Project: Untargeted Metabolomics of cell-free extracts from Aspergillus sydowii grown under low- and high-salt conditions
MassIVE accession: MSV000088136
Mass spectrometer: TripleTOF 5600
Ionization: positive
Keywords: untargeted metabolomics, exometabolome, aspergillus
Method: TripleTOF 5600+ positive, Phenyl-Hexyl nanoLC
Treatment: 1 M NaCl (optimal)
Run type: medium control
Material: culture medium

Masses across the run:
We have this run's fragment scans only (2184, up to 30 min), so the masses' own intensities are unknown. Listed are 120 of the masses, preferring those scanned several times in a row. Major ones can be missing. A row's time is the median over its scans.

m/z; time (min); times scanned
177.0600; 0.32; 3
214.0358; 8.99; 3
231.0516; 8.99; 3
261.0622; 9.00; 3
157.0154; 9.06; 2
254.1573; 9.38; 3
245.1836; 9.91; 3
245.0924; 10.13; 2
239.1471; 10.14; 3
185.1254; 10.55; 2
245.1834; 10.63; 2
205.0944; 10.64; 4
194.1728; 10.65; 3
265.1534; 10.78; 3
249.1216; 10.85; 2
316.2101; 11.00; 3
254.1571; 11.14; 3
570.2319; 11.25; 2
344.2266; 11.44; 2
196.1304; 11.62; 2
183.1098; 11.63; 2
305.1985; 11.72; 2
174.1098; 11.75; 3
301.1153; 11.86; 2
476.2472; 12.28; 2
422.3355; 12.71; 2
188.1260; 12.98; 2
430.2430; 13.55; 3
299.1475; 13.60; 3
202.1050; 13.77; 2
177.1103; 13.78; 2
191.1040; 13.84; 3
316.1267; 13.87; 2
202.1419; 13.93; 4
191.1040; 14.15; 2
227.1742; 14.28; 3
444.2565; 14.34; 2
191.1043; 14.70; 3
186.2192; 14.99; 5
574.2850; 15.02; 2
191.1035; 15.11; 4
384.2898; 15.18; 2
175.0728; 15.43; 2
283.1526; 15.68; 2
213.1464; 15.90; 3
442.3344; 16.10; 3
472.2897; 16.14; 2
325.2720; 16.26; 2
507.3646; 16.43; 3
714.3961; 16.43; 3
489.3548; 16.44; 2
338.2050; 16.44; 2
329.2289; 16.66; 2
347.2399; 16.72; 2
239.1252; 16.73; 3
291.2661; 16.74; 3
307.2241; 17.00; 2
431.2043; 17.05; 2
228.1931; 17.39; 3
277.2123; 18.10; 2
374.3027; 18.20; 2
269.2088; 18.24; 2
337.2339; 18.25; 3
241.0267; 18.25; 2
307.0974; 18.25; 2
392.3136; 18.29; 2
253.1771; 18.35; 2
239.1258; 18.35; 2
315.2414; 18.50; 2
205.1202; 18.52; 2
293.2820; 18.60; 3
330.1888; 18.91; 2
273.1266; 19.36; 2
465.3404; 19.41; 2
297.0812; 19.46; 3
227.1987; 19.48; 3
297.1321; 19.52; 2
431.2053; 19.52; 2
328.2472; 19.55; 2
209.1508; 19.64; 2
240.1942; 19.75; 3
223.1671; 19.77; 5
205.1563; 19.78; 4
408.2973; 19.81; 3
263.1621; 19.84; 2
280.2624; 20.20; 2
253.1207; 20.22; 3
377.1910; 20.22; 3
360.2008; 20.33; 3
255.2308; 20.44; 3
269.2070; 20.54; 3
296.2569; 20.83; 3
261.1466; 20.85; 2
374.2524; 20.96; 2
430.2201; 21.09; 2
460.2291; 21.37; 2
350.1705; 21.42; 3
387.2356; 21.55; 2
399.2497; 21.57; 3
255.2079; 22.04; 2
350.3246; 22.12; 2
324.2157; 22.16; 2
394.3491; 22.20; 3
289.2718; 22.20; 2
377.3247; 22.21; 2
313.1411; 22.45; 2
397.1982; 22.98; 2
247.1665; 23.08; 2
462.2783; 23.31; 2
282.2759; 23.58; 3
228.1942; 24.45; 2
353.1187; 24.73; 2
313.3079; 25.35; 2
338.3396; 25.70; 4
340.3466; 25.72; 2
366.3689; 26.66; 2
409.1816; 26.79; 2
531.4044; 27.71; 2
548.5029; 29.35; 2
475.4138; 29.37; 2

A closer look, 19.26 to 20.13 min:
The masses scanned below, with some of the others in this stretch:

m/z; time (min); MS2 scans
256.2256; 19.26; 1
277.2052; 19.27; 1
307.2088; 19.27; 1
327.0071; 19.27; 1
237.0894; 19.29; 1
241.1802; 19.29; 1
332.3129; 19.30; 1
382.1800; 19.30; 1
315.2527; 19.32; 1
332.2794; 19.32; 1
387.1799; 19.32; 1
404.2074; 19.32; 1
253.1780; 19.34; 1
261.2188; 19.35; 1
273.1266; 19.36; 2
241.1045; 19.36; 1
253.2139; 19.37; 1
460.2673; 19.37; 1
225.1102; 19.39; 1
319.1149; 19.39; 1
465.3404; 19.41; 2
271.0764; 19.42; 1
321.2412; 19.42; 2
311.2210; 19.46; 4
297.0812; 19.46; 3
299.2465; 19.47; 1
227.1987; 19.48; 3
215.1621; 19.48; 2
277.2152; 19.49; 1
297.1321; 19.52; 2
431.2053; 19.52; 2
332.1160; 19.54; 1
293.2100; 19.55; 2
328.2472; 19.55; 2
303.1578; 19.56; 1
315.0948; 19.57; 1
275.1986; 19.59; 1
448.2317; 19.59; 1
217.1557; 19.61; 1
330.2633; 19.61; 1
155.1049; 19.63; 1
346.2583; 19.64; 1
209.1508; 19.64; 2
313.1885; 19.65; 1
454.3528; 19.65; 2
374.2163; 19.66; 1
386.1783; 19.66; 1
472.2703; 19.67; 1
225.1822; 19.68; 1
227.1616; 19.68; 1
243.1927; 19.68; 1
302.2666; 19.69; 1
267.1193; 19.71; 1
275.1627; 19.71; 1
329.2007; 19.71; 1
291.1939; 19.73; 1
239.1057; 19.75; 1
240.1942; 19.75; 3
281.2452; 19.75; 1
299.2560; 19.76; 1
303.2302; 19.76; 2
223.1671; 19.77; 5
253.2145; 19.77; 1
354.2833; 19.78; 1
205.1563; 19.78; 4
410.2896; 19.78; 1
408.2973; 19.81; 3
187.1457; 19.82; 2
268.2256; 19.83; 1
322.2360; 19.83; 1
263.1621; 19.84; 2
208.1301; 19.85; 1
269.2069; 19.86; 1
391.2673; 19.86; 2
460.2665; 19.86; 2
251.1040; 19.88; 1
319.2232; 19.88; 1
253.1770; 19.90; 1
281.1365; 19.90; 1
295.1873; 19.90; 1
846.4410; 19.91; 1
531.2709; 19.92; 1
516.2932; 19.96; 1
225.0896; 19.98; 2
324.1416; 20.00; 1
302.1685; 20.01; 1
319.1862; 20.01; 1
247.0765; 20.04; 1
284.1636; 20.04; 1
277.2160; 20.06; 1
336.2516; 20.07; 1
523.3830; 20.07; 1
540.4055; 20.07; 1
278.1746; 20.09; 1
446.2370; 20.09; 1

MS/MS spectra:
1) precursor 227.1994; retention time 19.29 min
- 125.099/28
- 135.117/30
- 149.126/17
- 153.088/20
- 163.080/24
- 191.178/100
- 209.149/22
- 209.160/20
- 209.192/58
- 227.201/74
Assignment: C14H27O2+; most likely C14H26O2 as [M+H]+. No structure assigned.

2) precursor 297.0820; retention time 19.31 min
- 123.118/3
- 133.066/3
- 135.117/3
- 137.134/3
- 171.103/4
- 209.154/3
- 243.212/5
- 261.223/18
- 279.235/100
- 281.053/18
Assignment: Reads as siloxane background ion. A better scan would help confirm this. Estimated probability 0.93.

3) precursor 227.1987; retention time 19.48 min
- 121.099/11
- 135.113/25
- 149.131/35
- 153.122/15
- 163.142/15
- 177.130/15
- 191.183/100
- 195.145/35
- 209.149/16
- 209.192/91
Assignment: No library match. No confident formula.

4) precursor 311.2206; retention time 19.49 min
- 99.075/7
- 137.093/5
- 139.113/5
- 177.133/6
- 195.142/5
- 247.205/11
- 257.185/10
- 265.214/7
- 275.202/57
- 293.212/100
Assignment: C18H31O4+; most likely C18H30O4 as [M+H]+. No structure assigned. Estimated probability 0.77.
Peak formulas, by exact mass: 139.113 C9H15O+ loss of C9H16O3 | 247.205 C17H27O+ loss of CH2O2 + H2O | 275.202 C18H27O2+ loss of 2 H2O | 293.212 C18H29O3+ loss of H2O

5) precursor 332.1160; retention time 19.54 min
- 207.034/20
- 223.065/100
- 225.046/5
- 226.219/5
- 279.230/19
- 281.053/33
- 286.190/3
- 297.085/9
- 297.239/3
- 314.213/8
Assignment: Reads as siloxane background ion. Estimated probability 0.95.

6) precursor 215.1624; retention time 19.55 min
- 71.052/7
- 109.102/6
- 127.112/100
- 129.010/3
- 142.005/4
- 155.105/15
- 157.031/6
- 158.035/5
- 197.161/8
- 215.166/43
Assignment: C12H23O3+; most likely C12H22O3 as [M+H]+. No structure assigned. A better scan would help confirm this. Estimated probability 0.77.
Peak formulas, by exact mass: 109.102 C8H13+ loss of C4H10O3 | 127.112 C8H15O+ loss of C4H8O2 | 215.166 C12H23O3+ (precursor)

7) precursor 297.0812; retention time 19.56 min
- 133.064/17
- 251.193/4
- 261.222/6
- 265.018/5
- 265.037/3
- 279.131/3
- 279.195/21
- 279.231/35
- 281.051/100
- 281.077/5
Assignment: Reads as siloxane background ion. A better scan would help confirm this. Estimated probability 0.93.

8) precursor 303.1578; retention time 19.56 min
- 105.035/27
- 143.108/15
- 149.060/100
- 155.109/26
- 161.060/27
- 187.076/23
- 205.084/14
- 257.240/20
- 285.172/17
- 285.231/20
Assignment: Tentative composition C18H23O4+. Estimated probability 0.84.
Peak formulas, by exact mass: 105.035 C7H5O+ loss of C11H18O3 | 143.108 C8H15O2+ loss of C10H8O2 | 149.060 C9H9O2+ loss of C9H14O2 | 161.060 C10H9O2+ loss of C8H14O2 | 187.076 C12H11O2+ loss of C6H12O2

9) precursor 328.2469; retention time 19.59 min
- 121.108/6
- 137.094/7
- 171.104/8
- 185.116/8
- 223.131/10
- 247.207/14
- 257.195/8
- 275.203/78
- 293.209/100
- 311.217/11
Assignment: C18H34NO4+; most likely C18H30O4 as [M+NH4]+. No structure assigned. Estimated probability 0.70.
Peak formulas, by exact mass: 247.207 C17H27O+ | 275.203 C18H27O2+ loss of 2 H2O + NH3 | 293.209 C18H29O3+ loss of H2O + NH3

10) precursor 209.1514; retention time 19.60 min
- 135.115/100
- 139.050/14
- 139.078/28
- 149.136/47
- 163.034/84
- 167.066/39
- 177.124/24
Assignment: Ion formula C13H21O2+; adduct and structure open. A better scan would help confirm this.

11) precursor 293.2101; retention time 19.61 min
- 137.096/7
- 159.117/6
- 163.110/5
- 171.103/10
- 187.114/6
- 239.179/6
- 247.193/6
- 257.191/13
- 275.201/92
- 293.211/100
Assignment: Ion formula C18H29O3+; adduct and structure open. Estimated probability 1.00.
Peak formulas, by exact mass: 137.096 C9H13O+ loss of C9H16O2 | 159.117 C12H15+ loss of C6H14O3 | 171.103 C9H15O3+ loss of C9H14 | 239.179 C18H23+ loss of 3 H2O | 257.191 C18H25O+ loss of 2 H2O | 275.201 C18H27O2+ loss of H2O | 293.211 C18H29O3+ (precursor)

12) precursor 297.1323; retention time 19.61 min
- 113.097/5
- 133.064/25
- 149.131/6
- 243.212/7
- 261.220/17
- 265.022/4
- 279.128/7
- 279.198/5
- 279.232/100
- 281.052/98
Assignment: Reads as siloxane background ion. Estimated probability 0.95.

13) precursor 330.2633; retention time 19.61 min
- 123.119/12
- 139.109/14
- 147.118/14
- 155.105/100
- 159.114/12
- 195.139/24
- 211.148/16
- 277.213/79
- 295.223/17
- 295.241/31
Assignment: Ion formula C18H36NO4+; adduct and structure open. Much of the strong signal is not assigned to this ion.

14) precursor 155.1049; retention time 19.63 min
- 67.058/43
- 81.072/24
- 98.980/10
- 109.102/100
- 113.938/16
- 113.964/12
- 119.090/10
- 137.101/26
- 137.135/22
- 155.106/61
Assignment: Tentative composition C9H15O2+. Possibly formed in the source.

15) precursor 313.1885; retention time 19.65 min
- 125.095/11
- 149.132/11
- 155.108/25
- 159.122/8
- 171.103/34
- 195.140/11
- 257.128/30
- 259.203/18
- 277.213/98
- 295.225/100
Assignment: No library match. No confident formula. Precursor loses HCl to 277.213, C4H8 to 257.128.

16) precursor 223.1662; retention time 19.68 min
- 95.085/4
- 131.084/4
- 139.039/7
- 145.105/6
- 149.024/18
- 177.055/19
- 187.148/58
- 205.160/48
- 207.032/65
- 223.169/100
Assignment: C14H23O2+; most likely C14H22O2 as [M+H]+. No structure assigned.

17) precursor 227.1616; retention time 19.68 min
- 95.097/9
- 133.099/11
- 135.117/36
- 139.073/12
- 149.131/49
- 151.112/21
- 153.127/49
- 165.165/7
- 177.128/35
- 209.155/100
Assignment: Tentatively Methyl dihydrojasmonate, CCCCCC1C(=O)CCC1CC(=O)OC (C13H22O3, [M+H]+). Estimated probability 0.66.
Possible structures for C13H22O3 [M+H]+ (probability): Methyl dihydrojasmonate, CCCCCC1C(=O)CCC1CC(=O)OC, p=0.66 | CCCCC1OC2CC(CC(=O)OC)C1C2, p=0.05 | something else, p=0.29
Peak formulas, by exact mass: 135.117 C10H15+ loss of C3H8O3 | 151.112 C10H15O+ loss of C3H8O2 | 153.127 C10H17O+ loss of C3H6O2 | 165.165 C12H21+ loss of CH2O3 | 177.128 C12H17O+ | 209.155 C13H21O2+ loss of H2O

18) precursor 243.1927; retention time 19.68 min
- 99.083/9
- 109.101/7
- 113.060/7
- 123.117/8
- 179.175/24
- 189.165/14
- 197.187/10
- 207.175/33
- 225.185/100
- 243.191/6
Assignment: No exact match. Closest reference: FA 18:2;O ([M+H]+ 297.2424), shifted by -54.0470 (-C4H6). 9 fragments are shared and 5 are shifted. Likely C14H26O3, observed as [M+H]+. The link is tentative.
Peak formulas, by exact mass: 99.083 C6H11O+ loss of C8H16O2 | 109.101 C8H13+ loss of C6H14O3 | 123.117 C9H15+ loss of C5H12O3 | 189.165 C14H21+ loss of 3 H2O | 207.175 C14H23O+ loss of 2 H2O | 225.185 C14H25O2+ loss of H2O

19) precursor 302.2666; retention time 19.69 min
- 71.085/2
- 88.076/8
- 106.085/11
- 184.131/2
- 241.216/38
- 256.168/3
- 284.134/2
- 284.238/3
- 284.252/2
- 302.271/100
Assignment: C17H36NO3+; most likely C17H35NO3 as [M+H]+. No structure assigned. Estimated probability 0.97. Class: Fatty Acyls.
Possible structures for C17H35NO3 [M+H]+ (probability): N,N-bis(2-hydroxyethyl)tridecanamide, CCCCCCCCCCCCC(=O)N(CCO)CCO, p=0.28 | 2-(2-hydroxyethylamino)ethyl tridecanoate, CCCCCCCCCCCCC(=O)OCCNCCO, p=0.11 | something else, p=0.61
Peak formulas, by exact mass: 71.085 C5H11+ | 88.076 C4H10NO+ | 106.085 C4H12NO2+ loss of C13H24O | 241.216 C15H29O2+ loss of C2H7NO | 302.271 C17H36NO3+ (precursor)

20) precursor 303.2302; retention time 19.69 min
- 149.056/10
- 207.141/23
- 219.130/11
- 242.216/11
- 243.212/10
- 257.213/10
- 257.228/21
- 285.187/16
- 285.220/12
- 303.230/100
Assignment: Ion formula C20H31O2+; adduct and structure open.

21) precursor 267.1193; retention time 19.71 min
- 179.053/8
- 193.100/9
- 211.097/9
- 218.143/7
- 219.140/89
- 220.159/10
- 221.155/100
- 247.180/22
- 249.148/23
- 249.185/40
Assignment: Tentative composition C14H19O5+. The call may need more than this one scan.

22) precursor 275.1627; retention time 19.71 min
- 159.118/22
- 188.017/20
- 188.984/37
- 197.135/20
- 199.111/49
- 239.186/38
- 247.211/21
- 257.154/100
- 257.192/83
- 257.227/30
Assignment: Ion formula C17H23O3+; adduct and structure open.

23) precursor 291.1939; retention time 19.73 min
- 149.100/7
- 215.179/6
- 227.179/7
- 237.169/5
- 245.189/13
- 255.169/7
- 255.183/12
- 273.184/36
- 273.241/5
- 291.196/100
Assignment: Ion formula C18H27O3+; adduct and structure open. Estimated probability 0.99.
Possible structures (probability): oxabolone, CC12CCC3C4CCC(=O)C(O)=C4CCC3C1CCC2O as [M+H]+, p=0.15 | CCC(O)C=CC1C=CC(=O)C1CCCCCCCC(=O)O as [M+H-H2O]+, p=0.03 | something else, p=0.82
Peak formulas, by exact mass: 215.179 C16H23+ loss of C2H4O3 | 227.179 C17H23+ loss of CH2O2 + H2O | 245.189 C17H25O+ loss of CH2O2 | 273.184 C18H25O2+ loss of H2O | 291.196 C18H27O3+ (precursor)

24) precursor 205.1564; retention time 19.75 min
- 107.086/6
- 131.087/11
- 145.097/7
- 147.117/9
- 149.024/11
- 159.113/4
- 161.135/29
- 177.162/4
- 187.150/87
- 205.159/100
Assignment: Elutes with scan 16, and the two masses fit one molecule, C14H22O2, as [M+H]+ there and [M+H-H2O]+ here. So this ion is probably C14H21O+.
Peak formulas, by exact mass: 107.086 C8H11+ loss of C6H10O | 131.087 C10H11+ loss of C4H10O | 147.117 C11H15+ loss of C3H6O | 187.150 C14H19+ loss of H2O | 205.159 C14H21O+ (precursor)

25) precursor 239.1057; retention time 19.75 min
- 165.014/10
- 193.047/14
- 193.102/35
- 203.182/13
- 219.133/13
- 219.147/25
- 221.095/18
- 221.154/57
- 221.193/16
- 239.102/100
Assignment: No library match. No confident formula. Precursor loses CH2O2 to 193.102.

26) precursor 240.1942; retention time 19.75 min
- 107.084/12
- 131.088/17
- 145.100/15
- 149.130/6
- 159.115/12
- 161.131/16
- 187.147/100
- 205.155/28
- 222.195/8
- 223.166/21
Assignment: Comes out with scan 16, and together they fit one molecule, C14H22O2, as [M+H]+ there and [M+NH4]+ here. The ion is then C14H26NO2+.
Peak formulas, by exact mass: 145.100 C11H13+ | 187.147 C14H19+ loss of 2 H2O + NH3

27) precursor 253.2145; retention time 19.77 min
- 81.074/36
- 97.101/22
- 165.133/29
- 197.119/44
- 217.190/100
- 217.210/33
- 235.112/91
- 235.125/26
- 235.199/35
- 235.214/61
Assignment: Tentative composition C16H29O2+. A better scan would help confirm this.

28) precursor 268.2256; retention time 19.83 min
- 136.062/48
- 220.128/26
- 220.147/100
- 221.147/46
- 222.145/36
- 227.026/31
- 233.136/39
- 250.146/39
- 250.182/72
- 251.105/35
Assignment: Tentative composition C16H30NO2+. This ion alone may not settle the call.

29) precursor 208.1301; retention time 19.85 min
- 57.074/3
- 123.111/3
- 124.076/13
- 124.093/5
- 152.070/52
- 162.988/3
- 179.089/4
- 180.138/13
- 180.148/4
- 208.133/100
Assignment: Ion formula C12H18NO2+; adduct and structure open. A better scan would help confirm this. Estimated probability 0.95.
Peak formulas, by exact mass: 124.076 C7H10NO+ loss of C5H8O | 152.070 C8H10NO2+ loss of C4H8 | 180.138 C11H18NO+ loss of CO | 208.133 C12H18NO2+ (precursor)

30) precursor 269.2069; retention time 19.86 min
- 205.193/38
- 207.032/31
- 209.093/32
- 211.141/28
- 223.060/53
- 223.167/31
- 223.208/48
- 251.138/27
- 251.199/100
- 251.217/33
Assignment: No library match. No confident formula. Precursor loses H2O to 251.199, C2H6O to 223.167, CH2O2 + H2O to 205.193.

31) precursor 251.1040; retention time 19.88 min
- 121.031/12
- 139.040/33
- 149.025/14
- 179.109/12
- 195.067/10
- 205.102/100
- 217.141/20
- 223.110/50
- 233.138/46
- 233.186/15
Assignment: Tentative composition C17H15O2+.

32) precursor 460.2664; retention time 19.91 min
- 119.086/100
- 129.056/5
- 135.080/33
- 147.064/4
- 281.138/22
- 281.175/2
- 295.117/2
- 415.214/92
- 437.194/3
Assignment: Tentative composition C26H38NO6+. Estimated probability 0.59.
Peak formulas, by exact mass: 119.086 C9H11+ | 129.056 C6H9O3+ | 135.080 C9H11O+ | 147.064 C6H11O4+ | 281.138 C15H21O5+ loss of C11H17NO | 415.214 C24H31O6+ loss of C2H7N

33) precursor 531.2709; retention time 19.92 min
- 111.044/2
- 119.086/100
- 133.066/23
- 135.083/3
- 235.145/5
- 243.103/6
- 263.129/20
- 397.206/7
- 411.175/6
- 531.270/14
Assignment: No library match. Formula candidates: C28H44NaO6S+ 0.10. Low-mass fragments fit 119.086 C9H11+.

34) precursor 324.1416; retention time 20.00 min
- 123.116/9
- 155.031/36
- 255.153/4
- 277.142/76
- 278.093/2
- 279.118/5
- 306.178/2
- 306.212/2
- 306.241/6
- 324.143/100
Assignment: C14H23NNaO6+; most likely C14H23NO6 as [M+Na]+. No structure assigned.

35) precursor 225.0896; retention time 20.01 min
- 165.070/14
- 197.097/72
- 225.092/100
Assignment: Ion formula C15H13O2+; adduct and structure open. Estimated probability 1.00.
Possible structures for C15H14O3 [M+H-H2O]+ (probability): methyl 2-hydroxy-2,2-diphenylacetate, COC(=O)C(O)(c1ccccc1)c1ccccc1, p=0.49 | something else, p=0.51
Peak formulas, by exact mass: 165.070 C13H9+ loss of C2H4O2 | 197.097 C14H13O+ loss of CO | 225.092 C15H13O2+ (precursor)

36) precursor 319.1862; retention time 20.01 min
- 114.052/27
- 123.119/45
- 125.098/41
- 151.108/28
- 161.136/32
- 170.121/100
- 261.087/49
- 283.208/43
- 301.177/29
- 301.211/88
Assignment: Comes out with scan 34, and the two masses fit one molecule, C14H23NO6, as [M+Na]+ there and [M+NH4]+ here. So this ion is probably C14H27N2O6+.

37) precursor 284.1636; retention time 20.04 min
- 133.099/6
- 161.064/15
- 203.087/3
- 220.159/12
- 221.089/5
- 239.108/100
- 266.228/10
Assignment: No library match. Formula candidates: C18H22NO2+ 0.66. If right, neutral C18H21NO2, [M+H]+. Precursor loses C2H7N to 239.108.

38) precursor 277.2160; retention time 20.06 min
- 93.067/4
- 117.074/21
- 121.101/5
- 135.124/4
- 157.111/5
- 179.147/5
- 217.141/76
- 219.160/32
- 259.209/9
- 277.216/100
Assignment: Tentative composition C18H29O2+. A better scan would help confirm this. Much of the strong signal is not assigned to this ion.

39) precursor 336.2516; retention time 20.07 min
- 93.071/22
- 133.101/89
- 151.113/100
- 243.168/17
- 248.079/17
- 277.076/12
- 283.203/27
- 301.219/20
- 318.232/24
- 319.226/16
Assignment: Ion formula C20H34NO3+; adduct and structure open. Estimated probability 0.94.
Peak formulas, by exact mass: 93.071 C7H9+ | 133.101 C10H13+ | 151.113 C10H15O+ loss of C10H19NO2 | 301.219 C20H29O2+ loss of H2O + NH3 | 319.226 C20H31O3+ loss of NH3

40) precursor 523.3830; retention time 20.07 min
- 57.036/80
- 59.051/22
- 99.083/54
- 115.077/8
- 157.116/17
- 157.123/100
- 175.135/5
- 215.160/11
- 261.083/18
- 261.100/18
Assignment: Ion formula C27H55O9+; adduct and structure open. This ion alone may not settle the call.

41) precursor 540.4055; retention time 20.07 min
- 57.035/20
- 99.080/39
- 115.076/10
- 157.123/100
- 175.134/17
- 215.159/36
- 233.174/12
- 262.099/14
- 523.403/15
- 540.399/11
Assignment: C27H58NO9+; most likely C27H54O9 as [M+NH4]+. No structure assigned. Estimated probability 0.95. Class: Organooxygen compounds.
Possible structures for C27H54O9 [M+NH4]+ (probability): C=CCOCC(C)OCC(C)OCC(C)OCC(C)OCC(C)OCC(C)OCC(C)OCC(C)O (in silico), p=0.14 | C=CCOC(C)COC(C)COC(C)COC(C)COC(C)COC(C)COC(C)COC(C)CO (in silico), p=0.09 | something else, p=0.77
Peak formulas, by exact mass: 57.035 C3H5O+ | 99.080 C6H11O+ | 115.076 C6H11O2+ | 157.123 C9H17O2+ | 175.134 C9H19O3+ | 233.174 C12H25O4+

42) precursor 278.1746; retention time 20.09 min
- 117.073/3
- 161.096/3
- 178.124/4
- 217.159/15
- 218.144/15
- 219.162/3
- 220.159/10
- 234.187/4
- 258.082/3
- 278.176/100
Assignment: Tentative composition C16H24NO3+.

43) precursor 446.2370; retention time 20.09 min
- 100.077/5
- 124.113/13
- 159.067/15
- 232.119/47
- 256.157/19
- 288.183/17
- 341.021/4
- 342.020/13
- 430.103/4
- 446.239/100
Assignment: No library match. Formula candidates: C21H36NO9+ 0.31. Low-mass fragments fit 100.077 C5H10NO+.

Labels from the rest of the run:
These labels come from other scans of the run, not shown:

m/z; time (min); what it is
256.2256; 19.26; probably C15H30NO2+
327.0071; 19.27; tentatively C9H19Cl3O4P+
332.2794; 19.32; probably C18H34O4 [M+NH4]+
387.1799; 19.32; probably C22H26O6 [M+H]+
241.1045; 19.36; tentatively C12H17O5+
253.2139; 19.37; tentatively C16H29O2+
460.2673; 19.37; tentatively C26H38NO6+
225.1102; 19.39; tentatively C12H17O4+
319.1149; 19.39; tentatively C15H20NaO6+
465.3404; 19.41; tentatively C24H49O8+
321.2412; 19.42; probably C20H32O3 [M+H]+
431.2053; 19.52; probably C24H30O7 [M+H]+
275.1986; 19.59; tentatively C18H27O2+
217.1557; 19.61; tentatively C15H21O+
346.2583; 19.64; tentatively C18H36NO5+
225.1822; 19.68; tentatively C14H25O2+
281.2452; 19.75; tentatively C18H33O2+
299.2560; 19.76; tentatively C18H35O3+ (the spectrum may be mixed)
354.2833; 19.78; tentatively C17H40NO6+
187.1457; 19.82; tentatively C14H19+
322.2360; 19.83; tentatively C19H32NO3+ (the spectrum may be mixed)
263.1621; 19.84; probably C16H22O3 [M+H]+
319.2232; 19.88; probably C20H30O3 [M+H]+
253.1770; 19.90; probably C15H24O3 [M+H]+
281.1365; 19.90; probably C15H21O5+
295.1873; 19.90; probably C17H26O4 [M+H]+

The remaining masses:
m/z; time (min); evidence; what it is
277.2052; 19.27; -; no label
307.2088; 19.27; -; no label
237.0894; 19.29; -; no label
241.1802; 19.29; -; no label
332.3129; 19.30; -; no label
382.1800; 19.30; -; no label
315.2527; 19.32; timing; probably [M+H]+ of the molecule that gives 332.2794 (C18H34O4)
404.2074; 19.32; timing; probably [M+NH4]+ of the molecule that gives 387.1799 (C22H26O6)
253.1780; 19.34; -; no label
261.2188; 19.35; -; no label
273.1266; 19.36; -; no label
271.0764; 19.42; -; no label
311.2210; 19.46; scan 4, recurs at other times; probably C18H30O4 [M+H]+ (perhaps background, or a peak's tail)
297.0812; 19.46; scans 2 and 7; probably a siloxane background ion
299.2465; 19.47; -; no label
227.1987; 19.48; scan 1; probably C14H26O2 [M+H]+
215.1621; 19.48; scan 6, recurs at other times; probably C12H22O3 [M+H]+ (perhaps background, or a peak's tail)
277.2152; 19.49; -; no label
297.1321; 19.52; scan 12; probably a siloxane background ion
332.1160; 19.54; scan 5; probably a siloxane background ion
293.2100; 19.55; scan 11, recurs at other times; C18H29O3+ (perhaps background, or a peak's tail)
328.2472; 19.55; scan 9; probably C18H30O4 [M+NH4]+
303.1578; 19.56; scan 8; tentatively C18H23O4+
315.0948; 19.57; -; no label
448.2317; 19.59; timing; probably [M+NH4]+ of the molecule that gives 431.2053 (C24H30O7)
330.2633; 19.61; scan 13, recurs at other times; probably C18H36NO4+ (the spectrum may be mixed) (perhaps background, or a peak's tail)
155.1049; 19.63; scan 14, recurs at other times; tentatively C9H15O2+ (perhaps background, or a peak's tail)
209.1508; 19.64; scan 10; probably C13H21O2+
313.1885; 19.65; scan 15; no label
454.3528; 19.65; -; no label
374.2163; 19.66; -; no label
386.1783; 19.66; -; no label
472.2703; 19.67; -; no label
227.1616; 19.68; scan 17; tentatively Methyl dihydrojasmonate, C13H22O3 [M+H]+
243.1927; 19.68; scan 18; probably C14H26O3 [M+H]+
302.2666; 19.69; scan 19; probably C17H35NO3 [M+H]+
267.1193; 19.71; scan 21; tentatively C14H19O5+
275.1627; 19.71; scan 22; probably C17H23O3+
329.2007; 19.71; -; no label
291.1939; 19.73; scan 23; C18H27O3+
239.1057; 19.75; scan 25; no label
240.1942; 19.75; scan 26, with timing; probably [M+NH4]+ of the molecule that gives 223.1671 (C14H22O2)
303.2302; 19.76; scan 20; probably C20H31O2+
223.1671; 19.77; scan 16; probably C14H22O2 [M+H]+
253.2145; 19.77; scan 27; tentatively C16H29O2+
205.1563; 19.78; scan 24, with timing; probably [M+H-H2O]+ of the molecule that gives 223.1671 (C14H22O2)
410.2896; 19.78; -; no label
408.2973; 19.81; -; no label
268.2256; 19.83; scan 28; tentatively C16H30NO2+
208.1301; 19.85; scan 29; probably C12H18NO2+
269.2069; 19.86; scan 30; no label
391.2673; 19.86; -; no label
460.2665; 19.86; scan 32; tentatively C26H38NO6+
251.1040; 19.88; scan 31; tentatively C17H15O2+
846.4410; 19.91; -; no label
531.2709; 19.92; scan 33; no label
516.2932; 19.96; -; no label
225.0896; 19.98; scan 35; C15H13O2+
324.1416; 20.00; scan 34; probably C14H23NO6 [M+Na]+
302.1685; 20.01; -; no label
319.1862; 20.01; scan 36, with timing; probably [M+NH4]+ of the molecule that gives 324.1416 (C14H23NO6)
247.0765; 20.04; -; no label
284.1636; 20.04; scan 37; no label
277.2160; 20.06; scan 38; tentatively C18H29O2+ (the spectrum may be mixed)
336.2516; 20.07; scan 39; C20H34NO3+
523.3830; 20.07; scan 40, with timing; probably [M+H]+ of the molecule that gives 540.4055 (C27H54O9)
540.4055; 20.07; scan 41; probably C27H54O9 [M+NH4]+
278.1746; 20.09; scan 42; tentatively C16H24NO3+
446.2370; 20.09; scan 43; no label

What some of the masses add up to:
- At 19.32 min, 2 masses probably come from one molecule, C18H34O4: 332.2794 [M+NH4]+ and 315.2527 [M+H]+.
- At 19.32 min, 2 masses probably come from one molecule, C22H26O6: 387.1799 [M+H]+ and 404.2074 [M+NH4]+.
- At 19.52 min, 2 masses probably come from one molecule, C24H30O7: 431.2053 [M+H]+ and 448.2317 [M+NH4]+.
- At 19.77 min, 3 masses probably come from one molecule, C14H22O2: 223.1671 [M+H]+, 240.1942 [M+NH4]+ and 205.1563 [M+H-H2O]+.
- At 20.00 min, 2 masses probably come from one molecule, C14H23NO6: 324.1416 [M+Na]+ and 319.1862 [M+NH4]+.
- At 20.07 min, 2 masses probably come from one molecule, C27H54O9: 540.4055 [M+NH4]+ and 523.3830 [M+H]+.